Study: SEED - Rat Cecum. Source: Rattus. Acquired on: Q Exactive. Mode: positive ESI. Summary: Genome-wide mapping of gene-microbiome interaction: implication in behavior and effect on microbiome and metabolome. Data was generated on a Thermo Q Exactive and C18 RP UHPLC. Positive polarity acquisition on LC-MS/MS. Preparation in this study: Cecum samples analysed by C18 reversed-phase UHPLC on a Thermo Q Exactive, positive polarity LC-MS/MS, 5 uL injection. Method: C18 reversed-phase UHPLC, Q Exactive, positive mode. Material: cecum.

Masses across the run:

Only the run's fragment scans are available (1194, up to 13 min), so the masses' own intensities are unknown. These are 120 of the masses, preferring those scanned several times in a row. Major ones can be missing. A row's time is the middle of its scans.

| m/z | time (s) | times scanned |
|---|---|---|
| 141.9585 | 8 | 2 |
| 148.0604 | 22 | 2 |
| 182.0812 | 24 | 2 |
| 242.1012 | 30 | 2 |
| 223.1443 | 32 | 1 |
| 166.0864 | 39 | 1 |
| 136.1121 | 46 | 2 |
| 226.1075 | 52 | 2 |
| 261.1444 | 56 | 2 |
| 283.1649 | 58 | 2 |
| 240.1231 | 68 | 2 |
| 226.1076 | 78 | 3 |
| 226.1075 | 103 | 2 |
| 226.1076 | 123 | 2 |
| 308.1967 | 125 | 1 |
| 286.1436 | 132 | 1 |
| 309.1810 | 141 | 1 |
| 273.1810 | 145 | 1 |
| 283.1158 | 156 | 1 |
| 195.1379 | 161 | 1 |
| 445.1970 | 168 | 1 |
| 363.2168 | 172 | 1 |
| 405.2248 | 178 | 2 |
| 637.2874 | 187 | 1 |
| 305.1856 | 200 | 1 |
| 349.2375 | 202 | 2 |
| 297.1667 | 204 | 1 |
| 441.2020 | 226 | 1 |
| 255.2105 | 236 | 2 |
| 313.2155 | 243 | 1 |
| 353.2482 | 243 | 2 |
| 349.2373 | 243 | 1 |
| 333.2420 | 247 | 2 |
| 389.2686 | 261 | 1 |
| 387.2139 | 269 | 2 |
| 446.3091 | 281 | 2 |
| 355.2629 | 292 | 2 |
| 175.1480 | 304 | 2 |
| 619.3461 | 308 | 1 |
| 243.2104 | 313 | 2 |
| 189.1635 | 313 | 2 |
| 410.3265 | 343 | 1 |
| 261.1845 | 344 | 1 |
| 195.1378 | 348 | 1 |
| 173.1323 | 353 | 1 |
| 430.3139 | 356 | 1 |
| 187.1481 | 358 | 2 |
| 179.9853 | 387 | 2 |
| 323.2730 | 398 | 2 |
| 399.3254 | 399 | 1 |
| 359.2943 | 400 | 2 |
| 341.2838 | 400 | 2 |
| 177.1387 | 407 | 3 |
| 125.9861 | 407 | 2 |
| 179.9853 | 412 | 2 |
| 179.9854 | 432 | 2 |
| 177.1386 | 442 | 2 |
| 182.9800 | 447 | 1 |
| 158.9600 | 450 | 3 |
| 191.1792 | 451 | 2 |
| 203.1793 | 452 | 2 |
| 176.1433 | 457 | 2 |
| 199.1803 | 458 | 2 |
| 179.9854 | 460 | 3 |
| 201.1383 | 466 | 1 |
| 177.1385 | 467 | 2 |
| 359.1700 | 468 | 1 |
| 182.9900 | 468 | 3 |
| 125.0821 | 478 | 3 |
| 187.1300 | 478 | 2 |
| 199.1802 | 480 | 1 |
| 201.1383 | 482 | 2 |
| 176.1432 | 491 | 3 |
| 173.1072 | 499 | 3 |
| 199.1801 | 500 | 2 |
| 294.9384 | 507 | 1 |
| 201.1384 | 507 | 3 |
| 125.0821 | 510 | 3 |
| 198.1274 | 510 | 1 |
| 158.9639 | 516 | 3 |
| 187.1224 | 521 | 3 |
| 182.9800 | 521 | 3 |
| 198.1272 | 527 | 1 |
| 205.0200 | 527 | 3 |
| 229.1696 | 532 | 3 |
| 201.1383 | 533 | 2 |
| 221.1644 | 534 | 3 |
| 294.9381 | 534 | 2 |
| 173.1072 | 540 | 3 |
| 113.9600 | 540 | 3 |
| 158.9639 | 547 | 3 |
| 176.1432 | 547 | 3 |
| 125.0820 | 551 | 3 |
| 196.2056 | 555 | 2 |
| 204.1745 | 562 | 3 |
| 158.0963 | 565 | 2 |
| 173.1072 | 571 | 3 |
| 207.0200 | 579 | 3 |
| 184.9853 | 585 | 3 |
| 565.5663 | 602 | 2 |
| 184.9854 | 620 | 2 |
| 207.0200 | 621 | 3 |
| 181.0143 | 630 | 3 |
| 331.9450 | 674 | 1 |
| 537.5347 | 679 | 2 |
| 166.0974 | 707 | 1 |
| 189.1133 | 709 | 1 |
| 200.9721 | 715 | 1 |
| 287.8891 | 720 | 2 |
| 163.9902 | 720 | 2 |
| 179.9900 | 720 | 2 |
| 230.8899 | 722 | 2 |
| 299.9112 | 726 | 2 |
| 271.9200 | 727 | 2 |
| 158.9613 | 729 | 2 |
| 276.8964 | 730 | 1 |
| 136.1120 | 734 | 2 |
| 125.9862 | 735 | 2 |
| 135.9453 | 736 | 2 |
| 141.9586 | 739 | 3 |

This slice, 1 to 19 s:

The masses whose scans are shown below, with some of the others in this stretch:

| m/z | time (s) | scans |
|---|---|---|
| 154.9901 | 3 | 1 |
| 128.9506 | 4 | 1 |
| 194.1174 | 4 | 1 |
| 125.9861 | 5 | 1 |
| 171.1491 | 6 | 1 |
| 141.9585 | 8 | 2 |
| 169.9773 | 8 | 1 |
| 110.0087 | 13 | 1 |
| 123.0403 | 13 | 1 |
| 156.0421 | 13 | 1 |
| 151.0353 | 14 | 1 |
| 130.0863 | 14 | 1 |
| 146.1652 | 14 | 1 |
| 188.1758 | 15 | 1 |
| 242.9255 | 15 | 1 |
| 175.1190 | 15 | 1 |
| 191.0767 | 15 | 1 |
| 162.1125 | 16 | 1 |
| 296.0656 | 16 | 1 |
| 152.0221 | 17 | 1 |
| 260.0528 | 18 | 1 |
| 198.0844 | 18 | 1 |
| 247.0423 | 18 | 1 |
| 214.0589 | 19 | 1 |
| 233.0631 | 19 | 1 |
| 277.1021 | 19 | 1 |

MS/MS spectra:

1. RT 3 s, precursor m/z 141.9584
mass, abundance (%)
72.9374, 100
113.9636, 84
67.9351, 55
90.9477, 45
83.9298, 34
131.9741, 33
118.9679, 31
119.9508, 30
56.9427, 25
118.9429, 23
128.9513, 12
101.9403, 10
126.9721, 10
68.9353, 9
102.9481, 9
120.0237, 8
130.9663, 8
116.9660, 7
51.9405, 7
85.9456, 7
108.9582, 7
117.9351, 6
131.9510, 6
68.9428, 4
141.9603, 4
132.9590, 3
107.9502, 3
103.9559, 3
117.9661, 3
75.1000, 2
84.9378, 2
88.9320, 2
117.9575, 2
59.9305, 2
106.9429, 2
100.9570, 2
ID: Likely inorganic or metal-containing ion. (p = 0.80)

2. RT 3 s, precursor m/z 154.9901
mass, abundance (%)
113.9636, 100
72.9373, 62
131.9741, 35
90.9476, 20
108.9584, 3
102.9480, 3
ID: Likely inorganic or metal-containing ion. (p = 0.80)

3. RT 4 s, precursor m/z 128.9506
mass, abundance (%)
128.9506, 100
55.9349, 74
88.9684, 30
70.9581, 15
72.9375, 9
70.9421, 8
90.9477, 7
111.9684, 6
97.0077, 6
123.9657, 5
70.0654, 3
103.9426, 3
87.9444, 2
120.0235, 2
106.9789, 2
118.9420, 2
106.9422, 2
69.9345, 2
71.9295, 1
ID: Likely inorganic or metal-containing ion. (p = 0.80)

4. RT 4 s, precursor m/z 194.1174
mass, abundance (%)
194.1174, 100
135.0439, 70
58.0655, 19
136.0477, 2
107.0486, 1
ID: [M]+ of C11H16NO2; best candidate, uncertain: (4-carboxyphenyl)methyl-trimethylazanium, C[N+](C)(C)Cc1ccc(C(=O)O)cc1. (p = 0.58).
Peak formulas, by exact mass: m/z 58.0655 C3H8N+ loss of C8H8O2; m/z 135.0439 C8H7O2+ loss of C3H9N; m/z 194.1174 C11H16NO2+ precursor
Structure candidates for C11H16NO2 [M]+, most likely first: 0.58 (4-carboxyphenyl)methyl-trimethylazanium, C[N+](C)(C)Cc1ccc(C(=O)O)cc1; 0.06 (3-carboxyphenyl)methyl-trimethylazanium, C[N+](C)(C)Cc1cccc(C(=O)O)c1; 0.36 other

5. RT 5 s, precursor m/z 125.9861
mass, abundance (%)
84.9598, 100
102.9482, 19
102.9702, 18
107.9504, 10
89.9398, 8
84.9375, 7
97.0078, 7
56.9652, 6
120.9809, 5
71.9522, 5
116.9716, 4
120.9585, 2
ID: Likely inorganic or metal-containing ion. (p = 0.80)

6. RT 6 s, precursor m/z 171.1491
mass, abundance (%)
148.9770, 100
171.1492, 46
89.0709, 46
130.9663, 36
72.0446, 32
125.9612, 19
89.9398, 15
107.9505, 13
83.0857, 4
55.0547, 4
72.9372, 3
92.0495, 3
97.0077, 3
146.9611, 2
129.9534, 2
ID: Best ion formula, uncertain: C9H19N2O+. Much of the strong signal is not assigned to this ion.

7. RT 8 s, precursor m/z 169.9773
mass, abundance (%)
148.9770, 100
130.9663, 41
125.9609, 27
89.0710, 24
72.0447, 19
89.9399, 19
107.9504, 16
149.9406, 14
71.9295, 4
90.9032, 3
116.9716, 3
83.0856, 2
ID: Likely inorganic or metal-containing ion. (p = 0.80)

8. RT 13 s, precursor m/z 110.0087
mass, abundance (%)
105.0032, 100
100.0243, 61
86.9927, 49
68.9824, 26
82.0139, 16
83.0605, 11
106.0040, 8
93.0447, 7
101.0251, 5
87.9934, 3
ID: Likely magnesium adduct ion: MgC3H4NO2+. (p = 0.96)

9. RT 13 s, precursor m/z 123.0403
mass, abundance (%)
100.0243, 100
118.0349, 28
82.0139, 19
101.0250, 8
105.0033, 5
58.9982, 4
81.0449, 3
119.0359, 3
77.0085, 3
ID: Likely magnesium adduct ion: MgC4H7N2O+. (p = 0.89)

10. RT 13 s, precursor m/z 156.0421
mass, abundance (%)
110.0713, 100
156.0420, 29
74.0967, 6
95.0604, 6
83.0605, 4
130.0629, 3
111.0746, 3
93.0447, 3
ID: Likely inorganic or metal-containing ion. A better scan would help confirm this. (p = 0.78)

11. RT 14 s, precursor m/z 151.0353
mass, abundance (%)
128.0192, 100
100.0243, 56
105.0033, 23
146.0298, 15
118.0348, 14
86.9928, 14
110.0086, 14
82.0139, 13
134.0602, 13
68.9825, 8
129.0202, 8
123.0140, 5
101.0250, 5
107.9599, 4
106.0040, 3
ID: Likely magnesium adduct ion: MgC5H7N2O2+. (p = 0.79)

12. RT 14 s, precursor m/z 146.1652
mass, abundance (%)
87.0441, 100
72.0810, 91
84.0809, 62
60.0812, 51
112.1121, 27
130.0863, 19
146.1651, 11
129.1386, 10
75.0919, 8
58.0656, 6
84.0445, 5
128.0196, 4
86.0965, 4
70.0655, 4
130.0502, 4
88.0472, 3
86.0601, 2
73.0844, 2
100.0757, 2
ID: [M+H]+ of C7H19N3, probably spermidine, NCCCCNCCCN.

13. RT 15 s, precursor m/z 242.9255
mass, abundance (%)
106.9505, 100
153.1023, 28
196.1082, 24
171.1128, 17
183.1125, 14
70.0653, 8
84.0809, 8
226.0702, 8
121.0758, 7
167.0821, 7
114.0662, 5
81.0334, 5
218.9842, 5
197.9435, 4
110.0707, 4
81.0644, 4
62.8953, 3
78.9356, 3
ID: Likely salt cluster ion: C3HO4F3Na2K+. A better scan would help confirm this. (p = 0.91)

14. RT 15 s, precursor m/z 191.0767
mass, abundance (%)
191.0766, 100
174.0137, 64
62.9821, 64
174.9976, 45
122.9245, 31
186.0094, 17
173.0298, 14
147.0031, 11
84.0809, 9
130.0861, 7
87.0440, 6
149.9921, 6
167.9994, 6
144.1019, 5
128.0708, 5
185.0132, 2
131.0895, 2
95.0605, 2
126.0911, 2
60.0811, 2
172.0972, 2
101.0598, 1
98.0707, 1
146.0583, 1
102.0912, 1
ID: No confident match or formula.

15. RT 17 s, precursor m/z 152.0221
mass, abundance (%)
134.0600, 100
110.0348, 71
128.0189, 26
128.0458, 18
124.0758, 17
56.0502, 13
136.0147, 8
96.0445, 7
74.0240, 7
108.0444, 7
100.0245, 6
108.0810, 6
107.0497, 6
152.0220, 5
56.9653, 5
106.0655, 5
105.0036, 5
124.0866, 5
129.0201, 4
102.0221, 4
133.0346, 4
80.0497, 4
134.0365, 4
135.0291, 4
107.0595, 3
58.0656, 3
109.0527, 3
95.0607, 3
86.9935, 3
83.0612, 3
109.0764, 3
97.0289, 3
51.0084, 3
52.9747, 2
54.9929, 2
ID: Small ions: 74.0240 C2H4NO2+.

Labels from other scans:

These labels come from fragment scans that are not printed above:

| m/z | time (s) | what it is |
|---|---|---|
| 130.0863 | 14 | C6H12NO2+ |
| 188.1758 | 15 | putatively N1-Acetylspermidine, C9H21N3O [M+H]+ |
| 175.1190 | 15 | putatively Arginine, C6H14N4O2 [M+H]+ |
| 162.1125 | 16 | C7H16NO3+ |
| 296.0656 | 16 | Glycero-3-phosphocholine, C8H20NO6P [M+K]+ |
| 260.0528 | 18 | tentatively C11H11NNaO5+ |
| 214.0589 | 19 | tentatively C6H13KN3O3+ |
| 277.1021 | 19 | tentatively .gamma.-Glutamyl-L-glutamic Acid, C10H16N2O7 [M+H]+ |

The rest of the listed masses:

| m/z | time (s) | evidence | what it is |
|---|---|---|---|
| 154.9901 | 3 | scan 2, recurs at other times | probably an inorganic or metal-containing ion (perhaps background, or a peak's tail) |
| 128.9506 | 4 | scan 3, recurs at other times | probably an inorganic or metal-containing ion (perhaps background, or a peak's tail) |
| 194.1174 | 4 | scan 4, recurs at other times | tentatively (4-carboxyphenyl)methyl-trimethylazanium, C11H16NO2 [M]+, usually a lab contaminant (perhaps background, or a peak's tail) |
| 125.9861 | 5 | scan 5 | probably an inorganic or metal-containing ion |
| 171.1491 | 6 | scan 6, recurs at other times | tentatively C9H19N2O+ (the spectrum may be mixed) (perhaps background, or a peak's tail) |
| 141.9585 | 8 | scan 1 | probably an inorganic or metal-containing ion |
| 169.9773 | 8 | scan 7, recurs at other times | probably an inorganic or metal-containing ion (perhaps background, or a peak's tail) |
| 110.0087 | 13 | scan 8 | probably a magnesium adduct ion |
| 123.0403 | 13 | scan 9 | probably a magnesium adduct ion |
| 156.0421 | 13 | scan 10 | probably an inorganic or metal-containing ion |
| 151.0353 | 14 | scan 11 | probably a magnesium adduct ion |
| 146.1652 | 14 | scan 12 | likely spermidine, C7H19N3 [M+H]+ |
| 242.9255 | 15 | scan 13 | probably a salt cluster ion |
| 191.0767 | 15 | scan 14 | unassigned |
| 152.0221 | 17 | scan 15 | unassigned |
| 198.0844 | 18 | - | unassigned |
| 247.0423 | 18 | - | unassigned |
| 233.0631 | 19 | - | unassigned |